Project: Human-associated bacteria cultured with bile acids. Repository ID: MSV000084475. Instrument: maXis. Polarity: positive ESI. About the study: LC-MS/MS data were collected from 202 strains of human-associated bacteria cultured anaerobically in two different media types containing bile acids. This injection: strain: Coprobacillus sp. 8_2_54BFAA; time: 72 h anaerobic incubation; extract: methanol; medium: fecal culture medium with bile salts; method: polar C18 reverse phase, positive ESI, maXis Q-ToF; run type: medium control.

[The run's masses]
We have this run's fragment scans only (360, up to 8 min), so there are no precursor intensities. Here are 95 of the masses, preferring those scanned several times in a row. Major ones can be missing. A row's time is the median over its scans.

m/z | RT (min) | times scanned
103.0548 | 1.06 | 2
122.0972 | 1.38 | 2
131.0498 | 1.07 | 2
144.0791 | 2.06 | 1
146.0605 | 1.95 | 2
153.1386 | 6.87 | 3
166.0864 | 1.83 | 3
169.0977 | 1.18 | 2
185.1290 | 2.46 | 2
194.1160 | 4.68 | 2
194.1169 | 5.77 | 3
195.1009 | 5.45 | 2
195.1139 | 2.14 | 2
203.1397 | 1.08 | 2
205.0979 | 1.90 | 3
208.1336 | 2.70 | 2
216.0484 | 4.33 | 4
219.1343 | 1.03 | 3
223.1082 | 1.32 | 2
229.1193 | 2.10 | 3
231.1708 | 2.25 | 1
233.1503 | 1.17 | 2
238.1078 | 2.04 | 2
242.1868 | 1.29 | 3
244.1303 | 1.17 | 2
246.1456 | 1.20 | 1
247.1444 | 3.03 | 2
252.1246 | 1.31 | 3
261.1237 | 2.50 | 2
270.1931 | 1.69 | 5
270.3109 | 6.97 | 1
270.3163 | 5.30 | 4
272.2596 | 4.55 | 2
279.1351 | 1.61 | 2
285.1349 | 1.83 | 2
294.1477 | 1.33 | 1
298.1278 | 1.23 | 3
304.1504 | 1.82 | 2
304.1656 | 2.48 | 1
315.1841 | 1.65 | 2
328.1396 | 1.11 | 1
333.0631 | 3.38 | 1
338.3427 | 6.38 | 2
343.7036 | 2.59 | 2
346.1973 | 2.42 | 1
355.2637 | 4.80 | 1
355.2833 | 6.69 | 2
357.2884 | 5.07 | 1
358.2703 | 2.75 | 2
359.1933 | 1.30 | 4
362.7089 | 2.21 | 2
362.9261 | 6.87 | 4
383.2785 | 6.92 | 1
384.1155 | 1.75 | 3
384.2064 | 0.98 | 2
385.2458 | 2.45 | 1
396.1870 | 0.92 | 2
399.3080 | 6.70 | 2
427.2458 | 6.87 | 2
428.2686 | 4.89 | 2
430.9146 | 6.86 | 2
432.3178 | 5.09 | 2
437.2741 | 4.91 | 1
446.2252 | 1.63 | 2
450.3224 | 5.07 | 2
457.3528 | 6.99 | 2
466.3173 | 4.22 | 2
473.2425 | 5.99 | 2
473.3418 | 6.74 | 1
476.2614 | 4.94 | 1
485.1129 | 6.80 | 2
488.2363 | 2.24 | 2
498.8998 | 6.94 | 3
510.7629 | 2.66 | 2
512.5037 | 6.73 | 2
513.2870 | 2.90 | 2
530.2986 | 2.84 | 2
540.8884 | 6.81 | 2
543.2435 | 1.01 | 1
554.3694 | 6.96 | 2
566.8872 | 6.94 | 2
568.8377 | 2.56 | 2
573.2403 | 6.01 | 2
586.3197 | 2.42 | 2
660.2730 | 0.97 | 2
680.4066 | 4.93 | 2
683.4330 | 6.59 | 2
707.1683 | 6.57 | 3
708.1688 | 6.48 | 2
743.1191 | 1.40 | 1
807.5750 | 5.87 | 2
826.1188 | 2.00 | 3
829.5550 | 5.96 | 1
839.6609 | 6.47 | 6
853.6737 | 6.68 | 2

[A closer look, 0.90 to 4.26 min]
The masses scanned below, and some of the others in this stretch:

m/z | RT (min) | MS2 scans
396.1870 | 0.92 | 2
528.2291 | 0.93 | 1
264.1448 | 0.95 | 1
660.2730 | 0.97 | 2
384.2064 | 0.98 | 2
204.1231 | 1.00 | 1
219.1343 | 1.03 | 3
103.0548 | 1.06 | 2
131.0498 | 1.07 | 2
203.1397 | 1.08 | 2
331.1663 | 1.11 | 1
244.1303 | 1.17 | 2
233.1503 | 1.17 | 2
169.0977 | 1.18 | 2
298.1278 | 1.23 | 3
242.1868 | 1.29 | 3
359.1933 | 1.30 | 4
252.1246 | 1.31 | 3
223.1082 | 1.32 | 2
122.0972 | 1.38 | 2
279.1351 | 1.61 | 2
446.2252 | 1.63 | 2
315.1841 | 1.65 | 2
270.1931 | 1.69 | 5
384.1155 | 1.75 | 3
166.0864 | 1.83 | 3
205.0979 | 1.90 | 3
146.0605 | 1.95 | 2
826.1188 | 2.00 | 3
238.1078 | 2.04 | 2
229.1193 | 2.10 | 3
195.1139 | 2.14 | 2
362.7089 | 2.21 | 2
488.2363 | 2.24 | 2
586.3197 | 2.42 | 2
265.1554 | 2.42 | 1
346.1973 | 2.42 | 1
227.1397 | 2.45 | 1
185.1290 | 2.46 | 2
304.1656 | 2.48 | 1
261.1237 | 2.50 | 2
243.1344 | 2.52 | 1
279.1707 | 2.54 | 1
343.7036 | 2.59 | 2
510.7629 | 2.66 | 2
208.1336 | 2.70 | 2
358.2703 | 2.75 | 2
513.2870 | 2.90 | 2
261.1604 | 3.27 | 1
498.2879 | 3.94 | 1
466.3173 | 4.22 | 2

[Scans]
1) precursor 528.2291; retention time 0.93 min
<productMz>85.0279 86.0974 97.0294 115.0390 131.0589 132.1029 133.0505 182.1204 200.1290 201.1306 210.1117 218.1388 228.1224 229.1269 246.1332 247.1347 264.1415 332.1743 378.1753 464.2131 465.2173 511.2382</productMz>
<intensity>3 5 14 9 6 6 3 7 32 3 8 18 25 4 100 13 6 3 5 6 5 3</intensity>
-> Ion formula C21H38NO14+; adduct and structure open. Estimated probability 0.97.
Peak formulas, by exact mass:
- m/z 86.0974 C5H12N+
- m/z 115.0390 C5H7O3+
- m/z 132.1029 C6H14NO2+
- m/z 200.1290 C10H18NO3+
- m/z 210.1117 C11H16NO3+
- m/z 218.1388 C10H20NO4+
- m/z 228.1224 C11H18NO4+
- m/z 246.1332 C11H20NO5+
- m/z 378.1753 C16H28NO9+
- m/z 464.2131 C20H34NO11+ (loss of CH2O2 + H2O)

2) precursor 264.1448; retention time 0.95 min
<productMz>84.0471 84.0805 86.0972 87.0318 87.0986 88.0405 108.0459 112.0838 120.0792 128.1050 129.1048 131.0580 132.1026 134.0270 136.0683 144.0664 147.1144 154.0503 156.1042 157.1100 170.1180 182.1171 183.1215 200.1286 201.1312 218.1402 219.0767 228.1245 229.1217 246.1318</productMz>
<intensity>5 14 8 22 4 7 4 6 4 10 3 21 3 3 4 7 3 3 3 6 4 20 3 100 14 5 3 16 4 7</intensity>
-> C11H22NO6+; most likely C11H21NO6 as [M+H]+. No structure assigned. Estimated probability 0.95.
Ranked candidates for C11H21NO6 [M+H]+:
- CC(C)CC(NCC(=O)C(O)C(O)CO)C(=O)O: 0.19
- CC(C)CC(NCC1(O)OCC(O)C1O)C(=O)O (in silico): 0.16
- other: 0.65
Peak formulas, by exact mass:
- m/z 84.0805 C5H10N+
- m/z 86.0972 C5H12N+
- m/z 144.0664 C6H10NO3+
- m/z 170.1180 C9H16NO2+ (loss of C2H6O4)
- m/z 182.1171 C10H16NO2+
- m/z 200.1286 C10H18NO3+ (loss of CH2O2 + H2O)

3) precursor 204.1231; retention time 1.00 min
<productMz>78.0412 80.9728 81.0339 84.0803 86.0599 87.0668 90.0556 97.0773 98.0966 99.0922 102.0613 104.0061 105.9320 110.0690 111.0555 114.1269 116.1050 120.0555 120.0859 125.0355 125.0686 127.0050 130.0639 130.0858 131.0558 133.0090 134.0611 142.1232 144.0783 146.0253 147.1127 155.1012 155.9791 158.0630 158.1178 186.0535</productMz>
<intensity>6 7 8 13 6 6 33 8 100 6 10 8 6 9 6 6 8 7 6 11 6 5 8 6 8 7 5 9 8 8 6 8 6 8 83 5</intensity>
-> Ion formula C9H18NO4+; adduct and structure open. Estimated probability 1.00. Likely class: Carboxylic acids and derivatives.
Peak formulas, by exact mass:
- m/z 81.0339 C5H5O+
- m/z 84.0803 C5H10N+
- m/z 86.0599 C4H8NO+
- m/z 90.0556 C3H8NO2+
- m/z 98.0966 C6H12N+
- m/z 114.1269 C7H16N+ (loss of C2H2O4)
- m/z 130.0858 C6H12NO2+ (loss of C3H6O2)
- m/z 142.1232 C8H16NO+ (loss of CH2O3)
- m/z 158.1178 C8H16NO2+ (loss of CH2O2)

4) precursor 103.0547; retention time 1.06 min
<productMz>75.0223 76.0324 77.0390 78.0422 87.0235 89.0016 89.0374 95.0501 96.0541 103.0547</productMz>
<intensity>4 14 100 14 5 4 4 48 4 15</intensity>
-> Ion formula C8H7+; adduct and structure open. Estimated probability 0.99.
Peak formulas, by exact mass:
- m/z 77.0390 C6H5+ (loss of C2H2)
- m/z 103.0547 precursor

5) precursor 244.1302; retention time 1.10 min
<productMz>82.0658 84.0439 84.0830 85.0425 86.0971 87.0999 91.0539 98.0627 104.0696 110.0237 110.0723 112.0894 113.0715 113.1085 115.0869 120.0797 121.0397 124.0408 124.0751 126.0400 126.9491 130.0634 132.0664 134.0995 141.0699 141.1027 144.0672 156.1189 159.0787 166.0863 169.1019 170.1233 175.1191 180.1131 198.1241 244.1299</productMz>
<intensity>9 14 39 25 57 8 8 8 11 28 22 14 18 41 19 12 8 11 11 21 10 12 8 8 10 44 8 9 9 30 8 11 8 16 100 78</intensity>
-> Ion formula C10H18N3O4+; adduct and structure open. Estimated probability 0.92. Likely class: Carboxylic acids and derivatives.
Peak formulas, by exact mass:
- m/z 82.0658 C5H8N+
- m/z 84.0439 C4H6NO+
- m/z 86.0971 C5H12N+
- m/z 91.0539 C7H7+
- m/z 104.0696 C4H10NO2+
- m/z 110.0237 C5H4NO2+
- m/z 113.0715 C5H9N2O+
- m/z 115.0869 C5H11N2O+
- m/z 121.0397 C6H5N2O+
- m/z 124.0751 C7H10NO+
- m/z 132.0664 C5H10NO3+
- m/z 141.1027 C7H13N2O+
- m/z 166.0863 C9H12NO2+ (loss of CH6N2O2)
- m/z 180.1131 C9H14N3O+ (loss of CH2O2 + H2O)
- m/z 198.1241 C9H16N3O2+ (loss of CH2O2)
- m/z 244.1299 precursor

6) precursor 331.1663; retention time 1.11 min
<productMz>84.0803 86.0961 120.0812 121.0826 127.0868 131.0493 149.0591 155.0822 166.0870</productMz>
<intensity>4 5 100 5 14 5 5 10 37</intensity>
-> Ion formula C18H23N2O4+; adduct and structure open. Estimated probability 0.96. Likely class: Carboxylic acids and derivatives.
Peak formulas, by exact mass:
- m/z 84.0803 C5H10N+
- m/z 86.0961 C5H12N+
- m/z 120.0812 C8H10N+
- m/z 127.0868 C6H11N2O+
- m/z 131.0493 C9H7O+
- m/z 149.0591 C9H9O2+
- m/z 155.0822 C7H11N2O2+
- m/z 166.0870 C9H12NO2+

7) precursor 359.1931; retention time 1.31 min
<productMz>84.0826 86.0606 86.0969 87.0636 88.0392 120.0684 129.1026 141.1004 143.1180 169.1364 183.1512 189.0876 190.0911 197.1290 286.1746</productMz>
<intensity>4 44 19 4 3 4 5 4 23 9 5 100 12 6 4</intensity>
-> C15H27N4O6+; most likely C15H26N4O6 as [M+H]+. No structure assigned. Estimated probability 0.94. Likely class: Carboxylic acids and derivatives.
Ranked candidates for C15H26N4O6 [M+H]+:
- CC(C)CC(NC(=O)CN)C(=O)N1CC(O)CC1C(=O)NCC(=O)O (in silico): 0.10
- CCC(C)C(NC(=O)CN)C(=O)N1CC(O)CC1C(=O)NCC(=O)O (in silico): 0.04
- other: 0.86
Peak formulas, by exact mass:
- m/z 86.0606 C4H8NO+
- m/z 86.0969 C5H12N+
- m/z 129.1026 C6H13N2O+
- m/z 143.1180 C7H15N2O+
- m/z 189.0876 C7H13N2O4+
- m/z 197.1290 C10H17N2O2+
- m/z 286.1746 C13H24N3O4+ (loss of C2H3NO2)

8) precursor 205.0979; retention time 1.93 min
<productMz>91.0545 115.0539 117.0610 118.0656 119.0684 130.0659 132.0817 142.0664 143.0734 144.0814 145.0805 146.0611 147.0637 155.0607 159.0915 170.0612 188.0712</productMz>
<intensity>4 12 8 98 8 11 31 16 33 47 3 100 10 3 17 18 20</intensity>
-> [M+H]+, C11H12N2O2, NC(Cc1c[nH]c2ccccc12)C(=O)O, Tryptophan [level 2]. Belongs to Organoheterocyclic compounds > Indoles and derivatives.
Peak formulas, by exact mass:
- m/z 91.0545 C7H7+
- m/z 115.0539 C9H7+ (loss of C2H6N2O2)
- m/z 118.0656 C8H8N+ (piece *c1c[nH]c2ccccc12)
- m/z 130.0659 C9H8N+ indolylmethyl (quinolinium)
- m/z 132.0817 C9H10N+ (piece *Cc1c[nH]c2ccccc12)
- m/z 143.0734 C10H9N+•
- m/z 144.0814 C10H10N+ (loss of CH3NO2)
- m/z 159.0915 C10H11N2+ tryptophan immonium
- m/z 188.0712 C11H10NO2+ (loss of NH3)

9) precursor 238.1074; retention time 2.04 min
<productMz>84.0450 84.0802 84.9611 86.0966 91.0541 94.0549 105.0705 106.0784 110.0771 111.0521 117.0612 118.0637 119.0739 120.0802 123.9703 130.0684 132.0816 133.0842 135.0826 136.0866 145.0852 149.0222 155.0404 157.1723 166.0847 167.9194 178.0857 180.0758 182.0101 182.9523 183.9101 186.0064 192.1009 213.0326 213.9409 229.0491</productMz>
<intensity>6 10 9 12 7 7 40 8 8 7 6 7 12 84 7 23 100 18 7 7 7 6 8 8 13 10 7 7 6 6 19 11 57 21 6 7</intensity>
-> C12H16NO4+; most likely C12H15NO4 as [M+H]+. No structure assigned. Estimated probability 0.92.
Ranked candidates for C12H15NO4 [M+H]+:
- 2-[(2-methoxyacetyl)amino]-3-phenylpropanoic acid, COCC(=O)NC(Cc1ccccc1)C(=O)O: 0.12
- N-lactoyl-phenylalanine, CC(O)C(=O)NC(Cc1ccccc1)C(=O)O: 0.06
- other: 0.82
Peak formulas, by exact mass:
- m/z 84.0450 C4H6NO+
- m/z 84.0802 C5H10N+
- m/z 86.0966 C5H12N+
- m/z 91.0541 C7H7+
- m/z 105.0705 C8H9+
- m/z 119.0739 C8H9N+•
- m/z 120.0802 C8H10N+
- m/z 132.0816 C9H10N+
- m/z 145.0852 C7H13O3+ (loss of C5H3NO)
- m/z 178.0857 C10H12NO2+ (loss of C2H4O2)
- m/z 192.1009 C11H14NO2+ (loss of CH2O2)

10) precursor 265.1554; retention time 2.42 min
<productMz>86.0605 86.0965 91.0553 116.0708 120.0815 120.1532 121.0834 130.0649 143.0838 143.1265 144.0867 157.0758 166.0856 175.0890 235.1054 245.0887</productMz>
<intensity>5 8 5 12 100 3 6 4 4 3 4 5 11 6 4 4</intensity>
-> C14H21N2O3+; most likely C14H20N2O3 as [M+H]+. No structure assigned. Estimated probability 0.92.
Peak formulas, by exact mass:
- m/z 86.0605 C4H8NO+
- m/z 86.0965 C5H12N+
- m/z 116.0708 C5H10NO2+
- m/z 120.0815 C8H10N+
- m/z 130.0649 C9H8N+
- m/z 166.0856 C9H12NO2+ (loss of C5H9NO)

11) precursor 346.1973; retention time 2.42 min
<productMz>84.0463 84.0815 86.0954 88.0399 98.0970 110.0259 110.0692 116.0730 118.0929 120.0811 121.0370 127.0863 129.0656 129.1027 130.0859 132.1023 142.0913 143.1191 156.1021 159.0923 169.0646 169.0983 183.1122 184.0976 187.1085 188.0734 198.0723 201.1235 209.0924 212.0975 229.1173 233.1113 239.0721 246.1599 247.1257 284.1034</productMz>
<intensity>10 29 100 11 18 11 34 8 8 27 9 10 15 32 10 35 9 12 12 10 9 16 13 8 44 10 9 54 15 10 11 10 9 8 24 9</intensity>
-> C15H28N3O6+; most likely C15H27N3O6 as [M+H]+. No structure assigned. Estimated probability 0.95.
Peak formulas, by exact mass:
- m/z 84.0815 C5H10N+
- m/z 86.0954 C5H12N+
- m/z 88.0399 C3H6NO2+
- m/z 98.0970 C6H12N+
- m/z 120.0811 C8H10N+
- m/z 127.0863 C6H11N2O+
- m/z 129.0656 C5H9N2O2+
- m/z 129.1027 C6H13N2O+
- m/z 130.0859 C6H12NO2+
- m/z 132.1023 C6H14NO2+
- m/z 156.1021 C8H14NO2+
- m/z 159.0923 C10H11N2+
- m/z 169.0646 C12H9O+
- m/z 183.1122 C9H15N2O2+
- m/z 184.0976 C9H14NO3+
- m/z 187.1085 C8H15N2O3+
- m/z 198.0723 C4H12N3O6+
- m/z 201.1235 C9H17N2O3+
- m/z 229.1173 C10H17N2O4+
- m/z 246.1599 C14H20N3O+

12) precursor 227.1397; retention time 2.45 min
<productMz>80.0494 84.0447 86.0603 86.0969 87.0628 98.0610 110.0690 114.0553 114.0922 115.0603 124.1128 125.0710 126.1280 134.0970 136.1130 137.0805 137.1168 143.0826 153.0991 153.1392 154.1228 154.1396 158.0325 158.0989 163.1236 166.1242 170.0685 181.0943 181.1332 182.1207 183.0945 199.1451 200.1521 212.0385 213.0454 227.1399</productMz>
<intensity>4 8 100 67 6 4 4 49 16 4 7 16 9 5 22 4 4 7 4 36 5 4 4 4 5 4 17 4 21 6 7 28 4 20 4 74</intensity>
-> [M+H]+ of C11H18N2O3. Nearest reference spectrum cyclo(L-Leu-L-4-Hyp), C1C(O)CC2C(=O)NC(CC(C)C)C(=O)N12; the fit is partial, so an isomer is as likely. (Carboxylic acids and derivatives).
Peak formulas, by exact mass:
- m/z 80.0494 C5H6N+
- m/z 86.0603 C4H8NO+
- m/z 86.0969 C5H12N+
- m/z 114.0553 C5H8NO2+
- m/z 114.0922 C6H12NO+
- m/z 124.1128 C8H14N+
- m/z 136.1130 C9H14N+ (loss of C2H5NO3)
- m/z 153.1392 C9H17N2+ (loss of C2H2O3)
- m/z 154.1228 C9H16NO+ (loss of C2H3NO2)
- m/z 170.0685 C7H10N2O3+•
- m/z 181.1332 C10H17N2O+ (loss of CH2O2)
- m/z 199.1451 C10H19N2O2+ (loss of CO)
- m/z 227.1399 precursor

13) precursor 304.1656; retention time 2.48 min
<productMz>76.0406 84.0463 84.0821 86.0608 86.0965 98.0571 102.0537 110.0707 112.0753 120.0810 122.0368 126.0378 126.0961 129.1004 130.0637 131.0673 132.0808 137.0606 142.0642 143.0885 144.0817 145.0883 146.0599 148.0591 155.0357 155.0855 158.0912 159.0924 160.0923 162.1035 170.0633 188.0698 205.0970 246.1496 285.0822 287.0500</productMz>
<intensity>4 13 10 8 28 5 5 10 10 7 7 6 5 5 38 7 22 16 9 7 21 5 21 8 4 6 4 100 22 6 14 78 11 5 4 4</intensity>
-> C16H22N3O3+; most likely C16H21N3O3 as [M+H]+. No structure assigned. Estimated probability 0.94. Likely class: Carboxylic acids and derivatives.
Ranked candidates for C16H21N3O3 [M+H]+:
- Val-trp, CC(C)C(N)C(=O)NC(Cc1c[nH]c2ccccc12)C(=O)O: 0.14
- tryptophylvaline, CC(C)C(NC(=O)C(N)Cc1c[nH]c2ccccc12)C(=O)O: 0.10
- other: 0.76
Peak formulas, by exact mass:
- m/z 86.0608 C4H8NO+
- m/z 86.0965 C5H12N+
- m/z 110.0707 C5H8N3+
- m/z 112.0753 C6H10NO+
- m/z 120.0810 C8H10N+
- m/z 132.0808 C9H10N+
- m/z 137.0606 C8H9O2+
- m/z 142.0642 C10H8N+
- m/z 144.0817 C10H10N+
- m/z 146.0599 C9H8NO+
- m/z 155.0855 C12H11+
- m/z 159.0924 C10H11N2+
- m/z 188.0698 C11H10NO2+
- m/z 205.0970 C11H13N2O2+ (loss of C5H9NO)
- m/z 246.1496 C15H20NO2+ (loss of CH2N2O)

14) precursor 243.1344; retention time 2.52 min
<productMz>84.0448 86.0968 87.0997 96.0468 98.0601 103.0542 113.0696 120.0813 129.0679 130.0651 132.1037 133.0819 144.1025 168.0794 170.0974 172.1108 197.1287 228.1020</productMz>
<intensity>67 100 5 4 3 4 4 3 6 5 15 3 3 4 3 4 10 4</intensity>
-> Ion formula C11H19N2O4+; adduct and structure open. Estimated probability 1.00.
Peak formulas, by exact mass:
- m/z 84.0448 C4H6NO+
- m/z 86.0968 C5H12N+
- m/z 103.0542 C8H7+
- m/z 130.0651 C9H8N+
- m/z 197.1287 C10H17N2O2+ (loss of CH2O2)

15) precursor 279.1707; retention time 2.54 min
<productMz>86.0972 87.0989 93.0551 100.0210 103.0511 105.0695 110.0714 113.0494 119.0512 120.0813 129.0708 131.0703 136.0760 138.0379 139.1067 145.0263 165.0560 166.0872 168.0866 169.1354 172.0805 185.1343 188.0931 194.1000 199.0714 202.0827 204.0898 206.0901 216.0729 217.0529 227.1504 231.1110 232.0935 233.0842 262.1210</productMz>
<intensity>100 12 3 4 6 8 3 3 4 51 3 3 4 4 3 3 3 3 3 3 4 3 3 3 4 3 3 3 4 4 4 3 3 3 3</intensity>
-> C15H23N2O3+; most likely C15H22N2O3 as [M+H]+. No structure assigned. Estimated probability 0.98. Likely class: Carboxylic acids and derivatives.
Ranked candidates for C15H22N2O3 [M+H]+:
- H-Leu-Phe-OH, CC(C)CC(N)C(=O)NC(Cc1ccccc1)C(=O)O: 0.15
- other: 0.85
Peak formulas, by exact mass:
- m/z 86.0972 C5H12N+
- m/z 103.0511 C3H7N2O2+
- m/z 105.0695 C8H9+
- m/z 120.0813 C8H10N+
- m/z 136.0760 C8H10NO+

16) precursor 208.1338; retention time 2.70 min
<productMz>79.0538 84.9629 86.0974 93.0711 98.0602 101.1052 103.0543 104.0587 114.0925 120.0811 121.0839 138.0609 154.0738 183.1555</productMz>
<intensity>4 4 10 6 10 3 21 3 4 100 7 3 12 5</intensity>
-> Ion formula C12H18NO2+; adduct and structure open. Estimated probability 0.99.
Peak formulas, by exact mass:
- m/z 86.0974 C5H12N+
- m/z 98.0602 C5H8NO+
- m/z 103.0543 C8H7+
- m/z 120.0811 C8H10N+ (loss of C4H8O2)

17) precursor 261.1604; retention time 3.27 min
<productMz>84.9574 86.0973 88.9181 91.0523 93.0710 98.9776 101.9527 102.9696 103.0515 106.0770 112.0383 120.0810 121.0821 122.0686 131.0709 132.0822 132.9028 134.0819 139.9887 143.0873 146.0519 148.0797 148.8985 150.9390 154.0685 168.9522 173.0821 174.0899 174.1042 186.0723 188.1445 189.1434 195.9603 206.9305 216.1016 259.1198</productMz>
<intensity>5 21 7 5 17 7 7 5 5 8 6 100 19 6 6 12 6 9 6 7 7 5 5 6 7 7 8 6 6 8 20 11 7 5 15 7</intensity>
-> Ion formula C15H21N2O2+; adduct and structure open. Estimated probability 0.97. Likely class: Carboxylic acids and derivatives.
Peak formulas, by exact mass:
- m/z 86.0973 C5H12N+
- m/z 120.0810 C8H10N+
- m/z 188.1445 C13H18N+ (loss of C2H3NO2)
- m/z 216.1016 C13H14NO2+ (loss of C2H7N)

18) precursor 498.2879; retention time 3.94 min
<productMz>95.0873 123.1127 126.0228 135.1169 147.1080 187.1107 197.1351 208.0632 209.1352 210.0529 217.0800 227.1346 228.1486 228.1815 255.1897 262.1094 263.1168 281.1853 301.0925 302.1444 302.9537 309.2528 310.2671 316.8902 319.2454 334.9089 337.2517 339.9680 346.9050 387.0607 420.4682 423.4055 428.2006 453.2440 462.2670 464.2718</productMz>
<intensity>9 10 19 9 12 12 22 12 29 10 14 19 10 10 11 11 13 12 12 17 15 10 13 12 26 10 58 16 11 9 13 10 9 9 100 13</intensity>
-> Ion formula C26H44NO6S+; adduct and structure open. Estimated probability 0.96.
Peak formulas, by exact mass:
- m/z 126.0228 C2H8NO3S+
- m/z 135.1169 C10H15+
- m/z 187.1107 C13H15O+
- m/z 197.1351 C12H21S+
- m/z 208.0632 C7H14NO4S+
- m/z 209.1352 C13H21S+
- m/z 210.0529 C10H10O5+•
- m/z 262.1094 C11H20NO4S+
- m/z 319.2454 C21H35S+
- m/z 337.2517 C24H33O+
- m/z 462.2670 C26H40NO4S+ (loss of 2 H2O)

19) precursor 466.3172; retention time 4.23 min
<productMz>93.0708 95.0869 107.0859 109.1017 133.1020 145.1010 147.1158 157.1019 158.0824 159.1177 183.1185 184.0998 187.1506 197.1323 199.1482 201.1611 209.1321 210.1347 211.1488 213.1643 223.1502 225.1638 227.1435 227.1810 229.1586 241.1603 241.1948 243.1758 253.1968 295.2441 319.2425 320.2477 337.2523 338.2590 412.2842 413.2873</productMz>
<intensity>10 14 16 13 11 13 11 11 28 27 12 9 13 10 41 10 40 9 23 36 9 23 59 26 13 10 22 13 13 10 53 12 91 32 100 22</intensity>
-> [M+H]+ of C26H43NO6. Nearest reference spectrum glycocholic acid, CC(CCC(O)=NCC(=O)O)C1CCC2C3C(O)CC4CC(O)CCC4(C)C3CC(O)C12C; the fit is partial, so an isomer is as likely.
Peak formulas, by exact mass:
- m/z 107.0859 C8H11+
- m/z 109.1017 C8H13+
- m/z 133.1020 C10H13+
- m/z 145.1010 C11H13+
- m/z 157.1019 C12H13+
- m/z 159.1177 C12H15+
- m/z 197.1323 C15H17+
- m/z 199.1482 C15H19+
- m/z 209.1321 C16H17+
- m/z 211.1488 C16H19+
- m/z 213.1643 C16H21+
- m/z 225.1638 C17H21+
- m/z 227.1435 C16H19O+
- m/z 229.1586 C16H21O+
- m/z 241.1948 C18H25+
- m/z 319.2425 C24H31+
- m/z 337.2523 C24H33O+
- m/z 338.2590 C24H34O+•
- m/z 412.2842 C26H38NO3+ (loss of 3 H2O)

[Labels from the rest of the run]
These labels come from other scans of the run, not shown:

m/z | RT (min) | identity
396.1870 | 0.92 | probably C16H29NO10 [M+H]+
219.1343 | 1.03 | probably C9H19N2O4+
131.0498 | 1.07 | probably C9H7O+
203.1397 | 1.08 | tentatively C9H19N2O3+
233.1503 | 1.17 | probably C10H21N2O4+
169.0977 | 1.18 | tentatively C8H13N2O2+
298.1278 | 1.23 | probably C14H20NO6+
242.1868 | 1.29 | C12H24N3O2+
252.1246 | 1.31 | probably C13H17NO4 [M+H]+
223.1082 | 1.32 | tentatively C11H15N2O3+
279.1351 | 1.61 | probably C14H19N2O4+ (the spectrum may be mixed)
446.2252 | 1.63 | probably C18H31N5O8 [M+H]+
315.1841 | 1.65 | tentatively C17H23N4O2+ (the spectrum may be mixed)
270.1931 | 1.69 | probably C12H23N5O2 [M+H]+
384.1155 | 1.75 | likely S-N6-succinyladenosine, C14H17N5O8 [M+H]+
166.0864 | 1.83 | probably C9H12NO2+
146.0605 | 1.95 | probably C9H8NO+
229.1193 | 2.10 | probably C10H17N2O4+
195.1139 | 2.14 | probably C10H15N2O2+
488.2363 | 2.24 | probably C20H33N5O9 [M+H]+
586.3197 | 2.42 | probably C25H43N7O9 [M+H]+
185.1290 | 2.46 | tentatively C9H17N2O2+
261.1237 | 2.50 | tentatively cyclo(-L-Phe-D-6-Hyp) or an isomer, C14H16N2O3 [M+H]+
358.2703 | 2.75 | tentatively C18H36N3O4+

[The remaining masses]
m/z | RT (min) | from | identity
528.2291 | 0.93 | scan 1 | C21H38NO14+
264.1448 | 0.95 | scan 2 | probably C11H21NO6 [M+H]+
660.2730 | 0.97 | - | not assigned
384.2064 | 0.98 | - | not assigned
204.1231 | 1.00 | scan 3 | C9H18NO4+
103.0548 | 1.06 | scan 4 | C8H7+
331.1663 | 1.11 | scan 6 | C18H23N2O4+
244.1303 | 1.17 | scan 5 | C10H18N3O4+
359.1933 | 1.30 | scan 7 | probably C15H26N4O6 [M+H]+
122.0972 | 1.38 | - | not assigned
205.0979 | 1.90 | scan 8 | putatively Tryptophan, C11H12N2O2 [M+H]+
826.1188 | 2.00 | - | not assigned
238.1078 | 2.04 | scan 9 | probably C12H15NO4 [M+H]+
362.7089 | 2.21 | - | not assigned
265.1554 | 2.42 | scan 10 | probably C14H20N2O3 [M+H]+
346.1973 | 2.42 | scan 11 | probably C15H27N3O6 [M+H]+
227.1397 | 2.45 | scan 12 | tentatively cyclo(L-Leu-L-4-Hyp) or an isomer, C11H18N2O3 [M+H]+
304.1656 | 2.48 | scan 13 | probably C16H21N3O3 [M+H]+
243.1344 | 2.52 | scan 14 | C11H19N2O4+
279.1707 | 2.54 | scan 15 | probably C15H22N2O3 [M+H]+
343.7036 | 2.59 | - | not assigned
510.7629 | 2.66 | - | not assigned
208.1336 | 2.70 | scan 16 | C12H18NO2+
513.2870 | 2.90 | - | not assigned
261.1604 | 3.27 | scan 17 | C15H21N2O2+
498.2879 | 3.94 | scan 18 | C26H44NO6S+
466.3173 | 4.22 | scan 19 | tentatively glycocholic acid or an isomer, C26H43NO6 [M+H]+